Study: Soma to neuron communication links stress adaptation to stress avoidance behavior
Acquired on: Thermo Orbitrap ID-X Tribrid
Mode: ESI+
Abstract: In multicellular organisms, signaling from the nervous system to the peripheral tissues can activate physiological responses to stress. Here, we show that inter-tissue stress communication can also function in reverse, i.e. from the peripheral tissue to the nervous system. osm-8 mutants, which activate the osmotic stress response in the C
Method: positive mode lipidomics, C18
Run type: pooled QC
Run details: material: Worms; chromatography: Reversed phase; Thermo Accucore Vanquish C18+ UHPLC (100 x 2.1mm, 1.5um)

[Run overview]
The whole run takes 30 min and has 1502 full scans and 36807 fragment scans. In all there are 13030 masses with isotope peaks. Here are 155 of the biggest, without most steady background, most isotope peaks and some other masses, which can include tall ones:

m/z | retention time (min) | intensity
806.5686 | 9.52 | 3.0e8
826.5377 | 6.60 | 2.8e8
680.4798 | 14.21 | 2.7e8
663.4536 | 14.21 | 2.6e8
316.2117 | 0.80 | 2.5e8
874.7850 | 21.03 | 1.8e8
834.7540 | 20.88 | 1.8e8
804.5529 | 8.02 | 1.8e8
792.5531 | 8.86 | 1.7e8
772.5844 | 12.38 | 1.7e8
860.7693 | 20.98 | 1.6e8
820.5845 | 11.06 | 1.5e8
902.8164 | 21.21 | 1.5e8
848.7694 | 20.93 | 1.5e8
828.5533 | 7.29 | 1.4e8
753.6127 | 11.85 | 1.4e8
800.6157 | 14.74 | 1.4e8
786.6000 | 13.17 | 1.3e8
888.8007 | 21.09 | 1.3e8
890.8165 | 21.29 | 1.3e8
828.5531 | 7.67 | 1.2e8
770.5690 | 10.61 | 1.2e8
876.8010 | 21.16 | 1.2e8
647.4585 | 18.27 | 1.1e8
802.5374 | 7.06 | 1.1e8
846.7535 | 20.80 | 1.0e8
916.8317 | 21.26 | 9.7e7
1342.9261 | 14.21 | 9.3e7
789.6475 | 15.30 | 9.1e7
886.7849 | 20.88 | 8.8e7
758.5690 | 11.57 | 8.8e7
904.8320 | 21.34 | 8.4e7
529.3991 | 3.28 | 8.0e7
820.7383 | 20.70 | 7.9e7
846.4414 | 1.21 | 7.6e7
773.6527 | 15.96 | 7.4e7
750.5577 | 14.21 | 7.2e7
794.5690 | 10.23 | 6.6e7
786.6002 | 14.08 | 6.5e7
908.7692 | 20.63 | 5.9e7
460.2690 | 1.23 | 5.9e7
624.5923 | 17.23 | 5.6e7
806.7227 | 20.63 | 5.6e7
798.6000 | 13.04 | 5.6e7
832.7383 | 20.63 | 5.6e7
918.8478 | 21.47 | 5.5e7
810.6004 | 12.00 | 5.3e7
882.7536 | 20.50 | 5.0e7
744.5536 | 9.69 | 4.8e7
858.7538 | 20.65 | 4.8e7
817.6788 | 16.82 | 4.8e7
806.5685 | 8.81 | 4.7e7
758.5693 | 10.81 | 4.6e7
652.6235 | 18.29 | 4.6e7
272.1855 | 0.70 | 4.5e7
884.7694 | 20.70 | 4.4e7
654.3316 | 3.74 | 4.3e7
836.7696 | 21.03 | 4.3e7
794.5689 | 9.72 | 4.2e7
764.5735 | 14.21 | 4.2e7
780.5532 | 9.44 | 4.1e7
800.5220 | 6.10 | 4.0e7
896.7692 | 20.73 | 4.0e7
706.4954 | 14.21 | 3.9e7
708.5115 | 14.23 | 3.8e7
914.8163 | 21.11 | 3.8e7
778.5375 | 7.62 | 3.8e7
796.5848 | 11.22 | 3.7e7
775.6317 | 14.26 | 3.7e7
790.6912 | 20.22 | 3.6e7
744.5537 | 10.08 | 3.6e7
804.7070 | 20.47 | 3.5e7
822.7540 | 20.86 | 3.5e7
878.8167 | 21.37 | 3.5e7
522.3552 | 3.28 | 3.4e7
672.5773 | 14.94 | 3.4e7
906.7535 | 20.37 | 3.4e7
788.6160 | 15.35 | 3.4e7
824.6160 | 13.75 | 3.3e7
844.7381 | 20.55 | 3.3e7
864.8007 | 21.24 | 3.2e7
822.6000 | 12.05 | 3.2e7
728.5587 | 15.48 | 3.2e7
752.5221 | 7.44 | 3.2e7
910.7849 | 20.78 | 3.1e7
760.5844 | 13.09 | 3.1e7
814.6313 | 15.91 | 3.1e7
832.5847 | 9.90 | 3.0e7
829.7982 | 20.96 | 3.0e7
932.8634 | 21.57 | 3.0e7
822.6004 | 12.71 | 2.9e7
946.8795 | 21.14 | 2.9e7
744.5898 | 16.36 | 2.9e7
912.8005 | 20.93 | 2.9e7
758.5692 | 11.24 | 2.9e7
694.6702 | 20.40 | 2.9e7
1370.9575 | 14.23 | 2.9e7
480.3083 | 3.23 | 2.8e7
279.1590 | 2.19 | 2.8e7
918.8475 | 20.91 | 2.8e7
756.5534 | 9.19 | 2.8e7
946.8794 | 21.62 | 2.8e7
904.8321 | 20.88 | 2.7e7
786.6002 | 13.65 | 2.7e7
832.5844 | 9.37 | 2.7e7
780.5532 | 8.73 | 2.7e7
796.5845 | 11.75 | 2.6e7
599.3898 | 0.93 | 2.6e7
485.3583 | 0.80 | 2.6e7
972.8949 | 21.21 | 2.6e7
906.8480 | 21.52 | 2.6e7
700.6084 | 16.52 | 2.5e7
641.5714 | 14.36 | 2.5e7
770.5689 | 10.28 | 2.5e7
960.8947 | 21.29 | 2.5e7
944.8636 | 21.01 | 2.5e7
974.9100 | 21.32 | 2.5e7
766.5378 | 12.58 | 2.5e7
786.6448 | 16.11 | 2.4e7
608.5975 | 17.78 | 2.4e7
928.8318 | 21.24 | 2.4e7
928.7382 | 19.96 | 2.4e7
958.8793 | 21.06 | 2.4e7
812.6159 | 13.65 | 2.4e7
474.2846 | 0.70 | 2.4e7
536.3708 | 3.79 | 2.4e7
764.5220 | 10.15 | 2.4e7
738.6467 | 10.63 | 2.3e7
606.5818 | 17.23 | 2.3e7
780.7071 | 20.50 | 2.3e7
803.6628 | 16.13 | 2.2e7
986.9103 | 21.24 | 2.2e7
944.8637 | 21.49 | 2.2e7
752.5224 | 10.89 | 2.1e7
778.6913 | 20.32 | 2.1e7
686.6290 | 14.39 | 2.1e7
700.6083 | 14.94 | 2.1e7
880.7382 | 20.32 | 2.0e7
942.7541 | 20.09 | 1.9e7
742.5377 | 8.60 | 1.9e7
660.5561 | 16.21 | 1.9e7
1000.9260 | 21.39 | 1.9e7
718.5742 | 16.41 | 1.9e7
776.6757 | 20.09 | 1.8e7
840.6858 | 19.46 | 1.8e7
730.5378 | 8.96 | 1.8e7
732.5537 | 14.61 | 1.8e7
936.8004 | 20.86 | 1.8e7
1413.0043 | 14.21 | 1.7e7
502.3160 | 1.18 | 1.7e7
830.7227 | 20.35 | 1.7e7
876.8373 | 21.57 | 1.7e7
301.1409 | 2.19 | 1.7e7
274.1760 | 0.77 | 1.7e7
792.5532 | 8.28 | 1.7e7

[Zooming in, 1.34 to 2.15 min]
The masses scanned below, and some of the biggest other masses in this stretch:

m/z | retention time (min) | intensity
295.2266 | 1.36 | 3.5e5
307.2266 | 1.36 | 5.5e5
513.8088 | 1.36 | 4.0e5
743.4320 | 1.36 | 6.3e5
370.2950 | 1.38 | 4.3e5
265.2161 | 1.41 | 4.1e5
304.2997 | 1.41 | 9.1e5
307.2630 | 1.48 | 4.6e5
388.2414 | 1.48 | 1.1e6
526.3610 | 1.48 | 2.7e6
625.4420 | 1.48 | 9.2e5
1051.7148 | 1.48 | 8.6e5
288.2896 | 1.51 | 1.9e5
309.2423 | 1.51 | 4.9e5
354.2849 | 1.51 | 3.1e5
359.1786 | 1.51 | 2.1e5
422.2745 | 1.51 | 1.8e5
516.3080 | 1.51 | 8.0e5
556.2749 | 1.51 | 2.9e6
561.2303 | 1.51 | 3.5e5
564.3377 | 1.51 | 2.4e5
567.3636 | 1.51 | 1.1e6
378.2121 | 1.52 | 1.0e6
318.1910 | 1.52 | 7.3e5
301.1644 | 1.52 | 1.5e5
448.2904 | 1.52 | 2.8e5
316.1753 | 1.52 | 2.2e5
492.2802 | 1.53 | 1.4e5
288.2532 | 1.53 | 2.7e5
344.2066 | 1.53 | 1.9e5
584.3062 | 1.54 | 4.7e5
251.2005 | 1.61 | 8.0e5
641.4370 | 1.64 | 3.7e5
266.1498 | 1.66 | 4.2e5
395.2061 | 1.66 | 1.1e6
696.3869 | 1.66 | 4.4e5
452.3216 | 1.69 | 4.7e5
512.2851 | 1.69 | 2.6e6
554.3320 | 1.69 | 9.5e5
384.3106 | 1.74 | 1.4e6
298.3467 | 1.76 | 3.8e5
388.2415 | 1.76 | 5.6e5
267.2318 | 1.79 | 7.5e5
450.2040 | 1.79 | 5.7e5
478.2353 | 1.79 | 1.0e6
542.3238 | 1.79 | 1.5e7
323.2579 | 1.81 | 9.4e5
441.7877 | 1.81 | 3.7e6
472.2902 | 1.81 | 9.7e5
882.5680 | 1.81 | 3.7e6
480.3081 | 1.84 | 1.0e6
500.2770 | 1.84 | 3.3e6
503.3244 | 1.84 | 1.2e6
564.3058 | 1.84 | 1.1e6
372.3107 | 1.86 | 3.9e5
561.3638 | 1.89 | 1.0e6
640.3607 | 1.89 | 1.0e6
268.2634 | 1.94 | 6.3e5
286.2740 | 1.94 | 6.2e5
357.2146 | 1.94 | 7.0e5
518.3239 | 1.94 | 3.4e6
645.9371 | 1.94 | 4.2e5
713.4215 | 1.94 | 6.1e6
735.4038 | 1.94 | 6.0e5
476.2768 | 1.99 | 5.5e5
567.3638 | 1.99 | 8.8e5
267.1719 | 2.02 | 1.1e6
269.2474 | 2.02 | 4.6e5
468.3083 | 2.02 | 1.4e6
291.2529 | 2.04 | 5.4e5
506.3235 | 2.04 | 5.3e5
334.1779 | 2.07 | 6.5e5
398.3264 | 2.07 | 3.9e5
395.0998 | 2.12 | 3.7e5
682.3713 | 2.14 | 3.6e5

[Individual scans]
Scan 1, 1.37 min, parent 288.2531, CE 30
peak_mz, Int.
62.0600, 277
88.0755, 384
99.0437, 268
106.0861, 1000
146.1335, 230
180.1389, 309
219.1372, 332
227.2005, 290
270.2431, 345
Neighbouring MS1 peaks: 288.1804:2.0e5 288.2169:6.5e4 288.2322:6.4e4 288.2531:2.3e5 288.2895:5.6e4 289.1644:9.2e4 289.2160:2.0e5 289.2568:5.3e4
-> Lauryl diethanolamide, CCCCCCCCCCCC(=O)N(CCO)CCO or a close isomer (C16H33NO3, [M+H]+). Estimated probability 0.91.
Fragment ions:
  270.2431 C16H32NO2+ (H2O lost)
  227.2005 C14H27O2+ (C2H7NO lost)
  106.0861 C4H12NO2+
  99.0437 C5H7O2+
  88.0755 C4H10NO+
  62.0600 C2H8NO+
Structure candidates for C16H33NO3 [M+H]+, most likely first:
  Lauryl diethanolamide, CCCCCCCCCCCC(=O)N(CCO)CCO: 0.15
  other: 0.85

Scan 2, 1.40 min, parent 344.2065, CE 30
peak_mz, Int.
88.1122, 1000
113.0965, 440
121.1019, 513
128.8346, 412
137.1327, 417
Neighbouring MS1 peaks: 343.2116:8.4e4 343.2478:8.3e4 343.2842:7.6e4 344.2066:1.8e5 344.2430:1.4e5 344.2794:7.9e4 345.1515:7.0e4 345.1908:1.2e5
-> Tentative composition C17H30NO6+. Estimated probability 0.54. The spectrum may be mixed.
Fragment ions:
  137.1327 C10H17+
  121.1019 C9H13+
  113.0965 C7H13O+
  88.1122 C5H14N+

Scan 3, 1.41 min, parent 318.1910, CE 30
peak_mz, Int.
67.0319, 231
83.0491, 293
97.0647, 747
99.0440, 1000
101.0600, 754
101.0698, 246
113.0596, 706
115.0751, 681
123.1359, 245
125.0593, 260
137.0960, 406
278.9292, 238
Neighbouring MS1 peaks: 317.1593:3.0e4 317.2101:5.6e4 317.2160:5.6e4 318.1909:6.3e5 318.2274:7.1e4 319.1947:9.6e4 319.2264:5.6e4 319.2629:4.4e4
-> Tentative composition C15H28NO6+. Estimated probability 0.87.
Fragment ions:
  137.0960 C9H13O+
  125.0593 C7H9O2+
  115.0751 C6H11O2+
  113.0596 C6H9O2+
  101.0600 C5H9O2+
  99.0440 C5H7O2+
  97.0647 C6H9O+
  83.0491 C5H7O+

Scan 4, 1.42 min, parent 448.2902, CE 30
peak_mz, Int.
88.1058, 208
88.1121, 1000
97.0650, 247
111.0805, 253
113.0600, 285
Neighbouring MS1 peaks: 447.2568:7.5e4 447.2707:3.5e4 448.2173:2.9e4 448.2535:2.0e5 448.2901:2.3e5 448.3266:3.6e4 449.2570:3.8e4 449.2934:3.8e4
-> Ranked ion formulas (unconfirmed): C22H42NO8+ 0.63. Assuming C22H42NO8+: fragment formulas: 113.0600 C6H9O2+, 111.0805 C7H11O+, 97.0650 C6H9O+. The spectrum may be mixed.

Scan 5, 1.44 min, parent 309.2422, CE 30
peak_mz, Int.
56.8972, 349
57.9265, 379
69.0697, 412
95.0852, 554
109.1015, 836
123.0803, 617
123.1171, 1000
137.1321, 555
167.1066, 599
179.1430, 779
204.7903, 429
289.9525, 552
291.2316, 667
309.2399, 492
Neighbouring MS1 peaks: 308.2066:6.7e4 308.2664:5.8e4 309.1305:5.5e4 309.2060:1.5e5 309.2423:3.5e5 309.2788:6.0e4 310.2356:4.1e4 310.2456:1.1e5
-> Composition C19H33O3+; not identified further. May be an in-source fragment. Estimated probability 0.96.
Fragment ions:
  309.2399 C19H33O3+ precursor
  291.2316 C19H31O2+ (H2O lost)
  179.1430 C12H19O+
  167.1066 C10H15O2+
  137.1321 C10H17+
  123.1171 C9H15+
  123.0803 C8H11O+
  109.1015 C8H13+
  95.0852 C7H11+
  69.0697 C5H9+

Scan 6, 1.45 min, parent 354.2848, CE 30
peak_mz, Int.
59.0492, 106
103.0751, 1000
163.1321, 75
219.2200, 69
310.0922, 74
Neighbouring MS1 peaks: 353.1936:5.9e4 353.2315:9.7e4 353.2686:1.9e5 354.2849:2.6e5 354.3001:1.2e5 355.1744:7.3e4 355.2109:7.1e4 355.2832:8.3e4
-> Tentative composition C17H40NO6+. Estimated probability 0.85. The spectrum may be mixed.
Fragment ions:
  163.1321 C8H19O3+
  103.0751 C5H11O2+
  59.0492 C3H7O+

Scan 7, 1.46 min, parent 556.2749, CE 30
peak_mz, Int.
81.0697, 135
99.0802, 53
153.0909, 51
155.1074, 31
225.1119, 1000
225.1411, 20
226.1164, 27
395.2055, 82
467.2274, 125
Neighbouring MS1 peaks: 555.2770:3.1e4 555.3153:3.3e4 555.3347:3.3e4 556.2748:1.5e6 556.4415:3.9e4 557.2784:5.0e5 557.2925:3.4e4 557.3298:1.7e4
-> C27H42NO11+; most likely C27H38O11 as [M+NH4]+. No structure assigned. Estimated probability 0.86.
Fragment ions:
  467.2274 C24H35O9+ (C3H7NO2 lost)
  395.2055 C21H31O7+
  225.1119 C12H17O4+
  153.0909 C9H13O2+
  99.0802 C6H11O+
  81.0697 C6H9+
Structure candidates for C27H38O11 [M+NH4]+, most likely first:
  C=CC(=O)OCC(CC)(COCCC(=O)OCC(CC)(COC(=O)C=C)COC(=O)C=C)COC(=O)C=C: 0.46
  C=CC(=O)OCCC(=O)OCC(CC)(COCC(CC)(COC(=O)C=C)COC(=O)C=C)COC(=O)C=C (in silico): 0.04
  other: 0.50

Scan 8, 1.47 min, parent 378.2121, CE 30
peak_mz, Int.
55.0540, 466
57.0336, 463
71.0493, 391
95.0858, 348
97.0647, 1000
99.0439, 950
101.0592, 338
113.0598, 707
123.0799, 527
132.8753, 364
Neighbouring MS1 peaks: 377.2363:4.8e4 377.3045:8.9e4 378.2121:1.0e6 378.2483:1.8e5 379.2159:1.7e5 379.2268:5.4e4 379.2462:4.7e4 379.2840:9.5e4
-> C17H32NO8+; most likely C17H28O8 as [M+NH4]+. No structure assigned. Estimated probability 0.90.
Fragment ions:
  123.0799 C8H11O+
  113.0598 C6H9O2+
  101.0592 C5H9O2+
  99.0439 C5H7O2+
  97.0647 C6H9O+
  95.0858 C7H11+
  71.0493 C4H7O+
  57.0336 C3H5O+
  55.0540 C4H7+
Structure candidates for C17H28O8 [M+NH4]+, most likely first:
  C(OCC(COCC1CO1)(COCC1CO1)COCC1CO1)C1CO1: 0.29
  CCC(=O)OCC(COC(=O)CC)(COC(=O)CC)COC(=O)CC: 0.05
  other: 0.66

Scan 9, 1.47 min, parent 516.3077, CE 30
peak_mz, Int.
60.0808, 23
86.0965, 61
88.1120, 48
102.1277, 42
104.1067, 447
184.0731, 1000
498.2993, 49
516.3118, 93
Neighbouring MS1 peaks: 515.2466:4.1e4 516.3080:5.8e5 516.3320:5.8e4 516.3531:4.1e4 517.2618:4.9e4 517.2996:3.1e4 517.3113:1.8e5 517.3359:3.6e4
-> lysophosphatidylcholine; LPC 18:4; C26H46NO7P; [M+H]+.
Fragment ions:
  516.3118 C26H47NO7P+ precursor
  184.0731 C5H15NO4P+
  104.1067 C5H14NO+
  102.1277 C6H16N+
  88.1120 C5H14N+
  86.0965 C5H12N+

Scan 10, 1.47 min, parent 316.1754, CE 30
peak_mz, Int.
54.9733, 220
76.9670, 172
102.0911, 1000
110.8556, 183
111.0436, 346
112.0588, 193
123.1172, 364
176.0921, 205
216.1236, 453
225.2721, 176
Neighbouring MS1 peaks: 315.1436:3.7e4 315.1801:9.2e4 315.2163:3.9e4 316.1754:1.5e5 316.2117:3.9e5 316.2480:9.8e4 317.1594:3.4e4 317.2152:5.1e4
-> Tentative composition C15H26NO6+. Estimated probability 0.81. The spectrum may be mixed.
Fragment ions:
  216.1236 C10H18NO4+
  176.0921 C7H14NO4+
  123.1172 C9H15+
  111.0436 C6H7O2+
  102.0911 C5H12NO+

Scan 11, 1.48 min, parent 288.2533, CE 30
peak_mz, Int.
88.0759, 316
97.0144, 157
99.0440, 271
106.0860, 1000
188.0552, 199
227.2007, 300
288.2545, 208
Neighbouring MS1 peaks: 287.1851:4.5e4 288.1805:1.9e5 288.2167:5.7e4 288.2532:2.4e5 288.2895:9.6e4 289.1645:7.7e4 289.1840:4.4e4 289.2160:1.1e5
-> Lauryl diethanolamide, CCCCCCCCCCCC(=O)N(CCO)CCO or a close isomer (C16H33NO3, [M+H]+). Estimated probability 0.96. Class: Fatty Acyls.
Fragment ions:
  288.2545 C16H34NO3+ precursor
  227.2007 C14H27O2+ (C2H7NO lost)
  106.0860 C4H12NO2+
  99.0440 C5H7O2+
  88.0759 C4H10NO+
Structure candidates for C16H33NO3 [M+H]+, most likely first:
  Lauryl diethanolamide, CCCCCCCCCCCC(=O)N(CCO)CCO: 0.15
  other: 0.85

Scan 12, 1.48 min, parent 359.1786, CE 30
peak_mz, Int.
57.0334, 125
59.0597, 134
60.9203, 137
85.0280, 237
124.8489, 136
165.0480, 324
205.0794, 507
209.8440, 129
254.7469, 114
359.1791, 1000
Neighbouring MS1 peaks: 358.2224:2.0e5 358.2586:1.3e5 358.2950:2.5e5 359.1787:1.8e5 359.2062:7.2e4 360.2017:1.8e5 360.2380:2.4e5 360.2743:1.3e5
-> Ranked ion formulas (unconfirmed): C20H27N2O2S+ 0.70. If right, neutral C20H26N2O2S, [M+H]+. Assuming C20H27N2O2S+: peaks explained: 205.0794 C11H13N2S+, 165.0480 C8H9N2S+, 85.0280 C4H5O2+, 59.0597 C2H7N2+, 57.0334 C3H5O+. The spectrum may be mixed.

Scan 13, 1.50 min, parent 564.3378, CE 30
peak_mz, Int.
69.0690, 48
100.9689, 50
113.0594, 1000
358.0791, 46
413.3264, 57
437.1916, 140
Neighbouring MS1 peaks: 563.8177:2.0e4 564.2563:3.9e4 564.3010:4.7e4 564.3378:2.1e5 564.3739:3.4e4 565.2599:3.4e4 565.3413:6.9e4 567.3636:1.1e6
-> Tentative composition C27H50NO11+. This scan alone may not settle the call. Estimated probability 0.88.
Fragment ions:
  413.3264 C24H45O5+
  113.0594 C6H9O2+
  69.0690 C5H9+

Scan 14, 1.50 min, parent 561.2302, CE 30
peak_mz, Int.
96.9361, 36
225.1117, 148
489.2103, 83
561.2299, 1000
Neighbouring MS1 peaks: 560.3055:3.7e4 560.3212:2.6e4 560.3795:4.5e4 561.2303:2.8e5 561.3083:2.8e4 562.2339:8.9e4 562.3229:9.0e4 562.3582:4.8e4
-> Appears at about the same time as scan 7, and together they fit one molecule, C27H38O11, as [M+NH4]+ there and [M+Na]+ here. So this ion is probably C27H38NaO11+.
Fragment ions:
  561.2299 C27H38NaO11+ precursor
  489.2103 C26H33O9+
  225.1117 C12H17O4+

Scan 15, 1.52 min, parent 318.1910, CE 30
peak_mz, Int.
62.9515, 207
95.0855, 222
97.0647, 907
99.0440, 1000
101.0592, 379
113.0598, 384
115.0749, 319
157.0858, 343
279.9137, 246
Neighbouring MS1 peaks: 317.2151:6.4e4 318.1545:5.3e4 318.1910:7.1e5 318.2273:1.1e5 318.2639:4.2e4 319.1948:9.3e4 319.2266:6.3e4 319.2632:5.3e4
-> C15H28NO6+; most likely C15H24O6 as [M+NH4]+. No structure assigned. Estimated probability 0.90.
Fragment ions:
  157.0858 C8H13O3+
  115.0749 C6H11O2+
  113.0598 C6H9O2+
  101.0592 C5H9O2+
  99.0440 C5H7O2+
  97.0647 C6H9O+
  95.0855 C7H11+

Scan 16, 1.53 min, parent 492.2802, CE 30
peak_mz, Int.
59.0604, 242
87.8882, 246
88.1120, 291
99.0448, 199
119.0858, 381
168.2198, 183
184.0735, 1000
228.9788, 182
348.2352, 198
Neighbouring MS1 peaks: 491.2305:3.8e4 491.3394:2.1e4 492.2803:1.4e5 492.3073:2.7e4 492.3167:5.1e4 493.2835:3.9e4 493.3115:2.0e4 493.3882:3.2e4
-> Low-mass fragments fit 119.0858 C9H11+, 88.1120 C5H14N+, 59.0604 C2H7N2+.

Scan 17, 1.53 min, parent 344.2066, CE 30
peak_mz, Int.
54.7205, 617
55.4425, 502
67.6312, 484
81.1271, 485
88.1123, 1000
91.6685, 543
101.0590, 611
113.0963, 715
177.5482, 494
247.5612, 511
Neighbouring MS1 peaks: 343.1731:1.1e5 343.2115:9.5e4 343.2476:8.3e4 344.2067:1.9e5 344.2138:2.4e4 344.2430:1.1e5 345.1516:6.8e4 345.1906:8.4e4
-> Tentative composition C17H30NO6+. Some main peaks are unassigned, so the spectrum may be mixed. The spectrum may be mixed.

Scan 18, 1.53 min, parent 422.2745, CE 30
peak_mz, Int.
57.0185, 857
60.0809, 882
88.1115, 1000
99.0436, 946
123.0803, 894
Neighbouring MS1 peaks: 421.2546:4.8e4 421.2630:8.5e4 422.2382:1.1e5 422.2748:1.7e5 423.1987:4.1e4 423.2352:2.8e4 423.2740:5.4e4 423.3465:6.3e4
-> Tentative composition C20H40NO8+. Another ion of the same compound would help confirm this. Estimated probability 0.82. The spectrum may be mixed.
Fragment ions:
  123.0803 C8H11O+
  99.0436 C5H7O2+
  88.1115 C5H14N+
  60.0809 C3H10N+

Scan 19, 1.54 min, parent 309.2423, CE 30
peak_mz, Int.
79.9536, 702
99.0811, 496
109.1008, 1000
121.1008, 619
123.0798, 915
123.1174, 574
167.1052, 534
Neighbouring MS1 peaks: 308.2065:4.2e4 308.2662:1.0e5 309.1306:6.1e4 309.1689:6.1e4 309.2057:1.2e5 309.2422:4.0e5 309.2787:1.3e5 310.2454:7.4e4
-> Tentative composition C19H33O3+. May be an in-source fragment. Estimated probability 0.83. The spectrum may be mixed.
Fragment ions:
  123.1174 C9H15+
  123.0798 C8H11O+
  121.1008 C9H13+
  109.1008 C8H13+
  99.0811 C6H11O+

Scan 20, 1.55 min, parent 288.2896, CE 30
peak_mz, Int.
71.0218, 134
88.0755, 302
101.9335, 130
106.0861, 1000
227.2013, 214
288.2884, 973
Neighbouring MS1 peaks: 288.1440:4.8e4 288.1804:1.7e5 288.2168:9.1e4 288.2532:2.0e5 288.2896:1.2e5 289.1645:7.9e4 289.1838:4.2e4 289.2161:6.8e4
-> Composition C17H38NO2+; not identified further. Estimated probability 1.00.
Fragment ions:
  288.2884 C17H38NO2+ precursor
  106.0861 C4H12NO2+
  88.0755 C4H10NO+
Structure candidates for C17H34O2 [M+NH4]+, most likely first:
  Methyl hexadecanoate, CCCCCCCCCCCCCCCC(=O)OC: 0.26
  FA 17:0, CCCCCCCCCCCCCCCCC(=O)O: 0.18
  other: 0.56

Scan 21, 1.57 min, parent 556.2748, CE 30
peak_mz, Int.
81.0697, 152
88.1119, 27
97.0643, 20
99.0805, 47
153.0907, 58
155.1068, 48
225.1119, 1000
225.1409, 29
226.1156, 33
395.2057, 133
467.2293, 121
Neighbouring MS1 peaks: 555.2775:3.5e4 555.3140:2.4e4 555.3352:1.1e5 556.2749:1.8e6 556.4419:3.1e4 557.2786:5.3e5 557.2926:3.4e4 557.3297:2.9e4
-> C27H42NO11+; most likely C27H38O11 as [M+NH4]+. No structure assigned. Estimated probability 0.85.
Fragment ions:
  467.2293 C27H33NO6+•
  395.2057 C21H31O7+
  225.1119 C12H17O4+
  155.1068 C9H15O2+
  153.0907 C9H13O2+
  99.0805 C6H11O+
  81.0697 C6H9+
Structure candidates for C27H38O11 [M+NH4]+, most likely first:
  C=CC(=O)OCC(CC)(COCCC(=O)OCC(CC)(COC(=O)C=C)COC(=O)C=C)COC(=O)C=C: 0.46
  C=CC(=O)OCCC(=O)OCC(CC)(COCC(CC)(COC(=O)C=C)COC(=O)C=C)COC(=O)C=C (in silico): 0.04
  other: 0.50

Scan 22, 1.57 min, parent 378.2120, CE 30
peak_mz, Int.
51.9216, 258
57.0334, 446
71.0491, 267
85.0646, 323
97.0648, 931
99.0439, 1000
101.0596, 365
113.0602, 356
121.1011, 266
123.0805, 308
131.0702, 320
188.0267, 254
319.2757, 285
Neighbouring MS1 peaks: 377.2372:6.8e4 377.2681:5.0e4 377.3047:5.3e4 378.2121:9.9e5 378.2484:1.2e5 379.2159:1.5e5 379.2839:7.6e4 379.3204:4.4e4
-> C17H32NO8+; most likely C17H28O8 as [M+NH4]+. No structure assigned. Estimated probability 0.88.
Fragment ions:
  131.0702 C6H11O3+
  123.0805 C8H11O+
  121.1011 C9H13+
  113.0602 C6H9O2+
  101.0596 C5H9O2+
  99.0439 C5H7O2+
  97.0648 C6H9O+
  85.0646 C5H9O+
  71.0491 C4H7O+
  57.0334 C3H5O+
Structure candidates for C17H28O8 [M+NH4]+, most likely first:
  C(OCC(COCC1CO1)(COCC1CO1)COCC1CO1)C1CO1: 0.28
  CCC(=O)OCC(COC(=O)CC)(COC(=O)CC)COC(=O)CC: 0.05
  other: 0.67

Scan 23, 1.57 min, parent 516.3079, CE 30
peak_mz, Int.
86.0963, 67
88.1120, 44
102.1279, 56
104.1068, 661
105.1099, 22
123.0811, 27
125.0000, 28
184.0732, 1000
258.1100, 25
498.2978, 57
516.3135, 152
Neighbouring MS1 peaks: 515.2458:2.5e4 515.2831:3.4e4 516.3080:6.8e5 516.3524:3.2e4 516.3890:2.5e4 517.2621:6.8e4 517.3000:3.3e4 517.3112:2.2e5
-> lysophosphatidylcholine; LPC 18:4; C26H46NO7P; [M+H]+.
Fragment ions:
  516.3135 C26H47NO7P+ precursor
  498.2978 C26H45NO6P+ (H2O lost)
  184.0732 C5H15NO4P+
  104.1068 C5H14NO+
  102.1279 C6H16N+
  88.1120 C5H14N+
  86.0963 C5H12N+

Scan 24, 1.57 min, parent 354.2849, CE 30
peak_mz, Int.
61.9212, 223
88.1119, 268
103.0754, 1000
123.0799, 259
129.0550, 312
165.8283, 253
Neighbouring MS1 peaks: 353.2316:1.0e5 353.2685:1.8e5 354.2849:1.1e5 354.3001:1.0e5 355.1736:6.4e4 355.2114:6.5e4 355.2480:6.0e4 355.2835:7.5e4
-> Composition C17H40NO6+; not identified further. This scan alone may not settle the call. Estimated probability 0.97. The spectrum may be mixed.
Fragment ions:
  129.0550 C6H9O3+
  123.0799 C8H11O+
  103.0754 C5H11O2+

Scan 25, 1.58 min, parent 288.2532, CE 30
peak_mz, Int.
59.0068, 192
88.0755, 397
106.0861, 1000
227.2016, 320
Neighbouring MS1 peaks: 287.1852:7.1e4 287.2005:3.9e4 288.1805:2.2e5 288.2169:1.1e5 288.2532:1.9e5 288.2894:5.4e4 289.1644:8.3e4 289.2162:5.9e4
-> Lauryl diethanolamide, CCCCCCCCCCCC(=O)N(CCO)CCO or a close isomer (C16H33NO3, [M+H]+). Estimated probability 0.98. Class: Fatty Acyls.
Fragment ions:
  106.0861 C4H12NO2+
  88.0755 C4H10NO+
Structure candidates for C16H33NO3 [M+H]+, most likely first:
  Lauryl diethanolamide, CCCCCCCCCCCC(=O)N(CCO)CCO: 0.16
  other: 0.84

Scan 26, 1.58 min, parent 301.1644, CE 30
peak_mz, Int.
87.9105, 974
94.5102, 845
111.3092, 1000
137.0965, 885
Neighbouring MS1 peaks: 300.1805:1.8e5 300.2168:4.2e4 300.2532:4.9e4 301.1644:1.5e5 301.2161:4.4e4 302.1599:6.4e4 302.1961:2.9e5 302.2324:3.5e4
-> Tentative composition C15H25O6+. Another ion of the same compound would help confirm this. Some main peaks are unassigned, so the spectrum may be mixed.

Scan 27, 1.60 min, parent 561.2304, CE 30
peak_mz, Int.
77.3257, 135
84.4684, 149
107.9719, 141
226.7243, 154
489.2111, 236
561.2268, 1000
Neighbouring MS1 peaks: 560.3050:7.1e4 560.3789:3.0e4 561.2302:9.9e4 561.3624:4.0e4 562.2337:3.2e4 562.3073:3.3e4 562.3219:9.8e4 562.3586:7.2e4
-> Appears at about the same time as scan 7, and together they fit one molecule, C27H38O11, as [M+NH4]+ there and [M+Na]+ here. The ion is then C27H38NaO11+.

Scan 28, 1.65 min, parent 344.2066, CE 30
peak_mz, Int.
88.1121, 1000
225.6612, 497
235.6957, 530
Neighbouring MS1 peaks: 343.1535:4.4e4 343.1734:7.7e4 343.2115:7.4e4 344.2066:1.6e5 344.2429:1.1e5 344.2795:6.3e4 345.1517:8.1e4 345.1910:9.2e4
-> Tentative composition C17H30NO6+. This scan alone may not settle the call. Some main peaks are unassigned, so the spectrum may be mixed. The spectrum may be mixed.

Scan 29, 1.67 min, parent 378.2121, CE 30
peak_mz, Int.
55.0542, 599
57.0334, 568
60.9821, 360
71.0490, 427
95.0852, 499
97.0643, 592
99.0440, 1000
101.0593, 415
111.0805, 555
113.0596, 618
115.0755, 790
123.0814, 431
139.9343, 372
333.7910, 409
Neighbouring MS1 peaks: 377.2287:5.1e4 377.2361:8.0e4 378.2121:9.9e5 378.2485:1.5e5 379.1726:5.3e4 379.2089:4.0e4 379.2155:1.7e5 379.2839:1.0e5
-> C17H32NO8+; most likely C17H28O8 as [M+NH4]+. No structure assigned. Estimated probability 0.88.
Fragment ions:
  115.0755 C6H11O2+
  113.0596 C6H9O2+
  111.0805 C7H11O+
  101.0593 C5H9O2+
  99.0440 C5H7O2+
  97.0643 C6H9O+
  95.0852 C7H11+
  71.0490 C4H7O+
  57.0334 C3H5O+
  55.0542 C4H7+
Structure candidates for C17H28O8 [M+NH4]+, most likely first:
  C(OCC(COCC1CO1)(COCC1CO1)COCC1CO1)C1CO1: 0.28
  CCC(=O)OCC(COC(=O)CC)(COC(=O)CC)COC(=O)CC: 0.05
  other: 0.67

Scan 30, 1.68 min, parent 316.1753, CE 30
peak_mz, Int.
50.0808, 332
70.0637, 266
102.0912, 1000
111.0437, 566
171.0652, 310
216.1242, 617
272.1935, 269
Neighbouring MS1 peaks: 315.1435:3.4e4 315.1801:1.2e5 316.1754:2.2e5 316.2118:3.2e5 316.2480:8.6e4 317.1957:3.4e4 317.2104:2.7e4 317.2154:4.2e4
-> Composition C15H26NO6+; not identified further. This scan alone may not settle the call. Estimated probability 0.90. The spectrum may be mixed.
Fragment ions:
  171.0652 C8H11O4+
  111.0437 C6H7O2+
  102.0912 C5H12NO+

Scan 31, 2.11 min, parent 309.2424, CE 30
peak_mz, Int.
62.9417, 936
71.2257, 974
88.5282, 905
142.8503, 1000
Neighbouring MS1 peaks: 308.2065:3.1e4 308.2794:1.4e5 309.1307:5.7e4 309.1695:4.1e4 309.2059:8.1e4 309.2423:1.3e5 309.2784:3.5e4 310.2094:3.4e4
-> Composition C19H33O3+; not identified further. This scan alone may not settle the call. Some main peaks are unassigned, so the spectrum may be mixed. The spectrum may be mixed.

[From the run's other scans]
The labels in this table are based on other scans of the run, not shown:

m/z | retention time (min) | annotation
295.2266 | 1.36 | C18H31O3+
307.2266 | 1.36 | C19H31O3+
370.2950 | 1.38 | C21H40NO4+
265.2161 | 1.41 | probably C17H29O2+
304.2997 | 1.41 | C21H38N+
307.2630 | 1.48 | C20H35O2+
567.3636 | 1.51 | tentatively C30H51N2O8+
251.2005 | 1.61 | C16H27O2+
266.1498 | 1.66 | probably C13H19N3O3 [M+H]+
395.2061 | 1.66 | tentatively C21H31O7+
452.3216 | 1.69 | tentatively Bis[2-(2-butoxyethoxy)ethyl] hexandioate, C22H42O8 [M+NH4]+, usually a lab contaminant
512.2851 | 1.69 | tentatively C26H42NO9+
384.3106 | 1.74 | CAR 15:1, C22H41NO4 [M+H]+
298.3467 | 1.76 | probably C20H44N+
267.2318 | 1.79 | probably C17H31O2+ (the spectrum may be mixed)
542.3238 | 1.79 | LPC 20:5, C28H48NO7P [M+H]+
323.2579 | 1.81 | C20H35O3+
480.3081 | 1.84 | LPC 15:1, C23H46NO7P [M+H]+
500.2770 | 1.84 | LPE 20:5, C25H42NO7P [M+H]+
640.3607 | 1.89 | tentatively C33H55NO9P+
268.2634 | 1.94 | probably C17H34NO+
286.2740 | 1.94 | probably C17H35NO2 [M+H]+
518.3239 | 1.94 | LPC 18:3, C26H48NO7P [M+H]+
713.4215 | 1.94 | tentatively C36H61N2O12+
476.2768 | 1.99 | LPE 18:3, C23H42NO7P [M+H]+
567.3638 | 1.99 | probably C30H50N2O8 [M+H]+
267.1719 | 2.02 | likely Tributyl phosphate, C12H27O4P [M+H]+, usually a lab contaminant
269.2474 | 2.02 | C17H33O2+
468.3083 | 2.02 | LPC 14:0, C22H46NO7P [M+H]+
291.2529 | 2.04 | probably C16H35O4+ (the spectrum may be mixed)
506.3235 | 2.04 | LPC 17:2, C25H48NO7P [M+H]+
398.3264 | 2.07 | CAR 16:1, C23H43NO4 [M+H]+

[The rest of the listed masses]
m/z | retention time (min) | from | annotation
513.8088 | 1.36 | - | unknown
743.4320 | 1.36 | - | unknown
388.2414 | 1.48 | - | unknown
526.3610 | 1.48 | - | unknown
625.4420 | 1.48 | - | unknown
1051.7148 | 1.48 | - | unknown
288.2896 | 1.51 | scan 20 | C17H38NO2+
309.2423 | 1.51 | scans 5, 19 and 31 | C19H33O3+
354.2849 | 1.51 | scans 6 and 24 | tentatively C17H40NO6+ (the spectrum may be mixed)
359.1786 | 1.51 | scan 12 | unknown
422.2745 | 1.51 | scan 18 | tentatively C20H40NO8+ (the spectrum may be mixed)
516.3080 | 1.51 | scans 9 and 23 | LPC 18:4, C26H46NO7P [M+H]+
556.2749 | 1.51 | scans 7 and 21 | probably C27H38O11 [M+NH4]+
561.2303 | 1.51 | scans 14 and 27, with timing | probably [M+Na]+ of the molecule that gives 556.2749 (C27H38O11)
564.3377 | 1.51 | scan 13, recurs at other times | tentatively C27H50NO11+ (perhaps background, or a peak's tail)
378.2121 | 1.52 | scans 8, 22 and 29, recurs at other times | probably C17H28O8 [M+NH4]+ (perhaps background, or a peak's tail)
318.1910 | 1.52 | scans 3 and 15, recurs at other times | probably C15H24O6 [M+NH4]+ (perhaps background, or a peak's tail)
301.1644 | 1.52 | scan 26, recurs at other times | tentatively C15H25O6+ (the spectrum may be mixed) (perhaps background, or a peak's tail)
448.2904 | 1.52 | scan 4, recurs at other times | unknown (perhaps background, or a peak's tail)
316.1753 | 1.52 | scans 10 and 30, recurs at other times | tentatively C15H26NO6+ (the spectrum may be mixed) (perhaps background, or a peak's tail)
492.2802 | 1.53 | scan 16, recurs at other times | unknown (perhaps background, or a peak's tail)
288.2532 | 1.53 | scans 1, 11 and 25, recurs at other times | Lauryl diethanolamide or an isomer, C16H33NO3 [M+H]+, usually a lab contaminant (perhaps background, or a peak's tail)
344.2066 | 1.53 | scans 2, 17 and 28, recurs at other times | tentatively C17H30NO6+ (the spectrum may be mixed) (perhaps background, or a peak's tail)
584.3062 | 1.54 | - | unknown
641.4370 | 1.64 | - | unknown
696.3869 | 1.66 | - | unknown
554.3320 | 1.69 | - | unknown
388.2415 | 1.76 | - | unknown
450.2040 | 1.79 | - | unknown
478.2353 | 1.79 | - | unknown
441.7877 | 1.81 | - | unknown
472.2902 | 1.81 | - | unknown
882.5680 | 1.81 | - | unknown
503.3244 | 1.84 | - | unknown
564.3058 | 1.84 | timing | probably [M+Na]+ of the molecule that gives 542.3238 (LPC 20:5)
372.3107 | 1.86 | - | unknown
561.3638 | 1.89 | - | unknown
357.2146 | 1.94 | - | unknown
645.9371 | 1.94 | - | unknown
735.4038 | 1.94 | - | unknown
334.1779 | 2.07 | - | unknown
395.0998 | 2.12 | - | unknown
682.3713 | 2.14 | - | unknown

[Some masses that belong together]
- At 1.51 min, 2 masses probably come from one molecule, C27H38O11: 556.2749 [M+NH4]+ and 561.2303 [M+Na]+.
- At 1.79 min, 2 masses probably come from one molecule, LPC 20:5 (C28H48NO7P): 542.3238 [M+H]+ and 564.3058 [M+Na]+.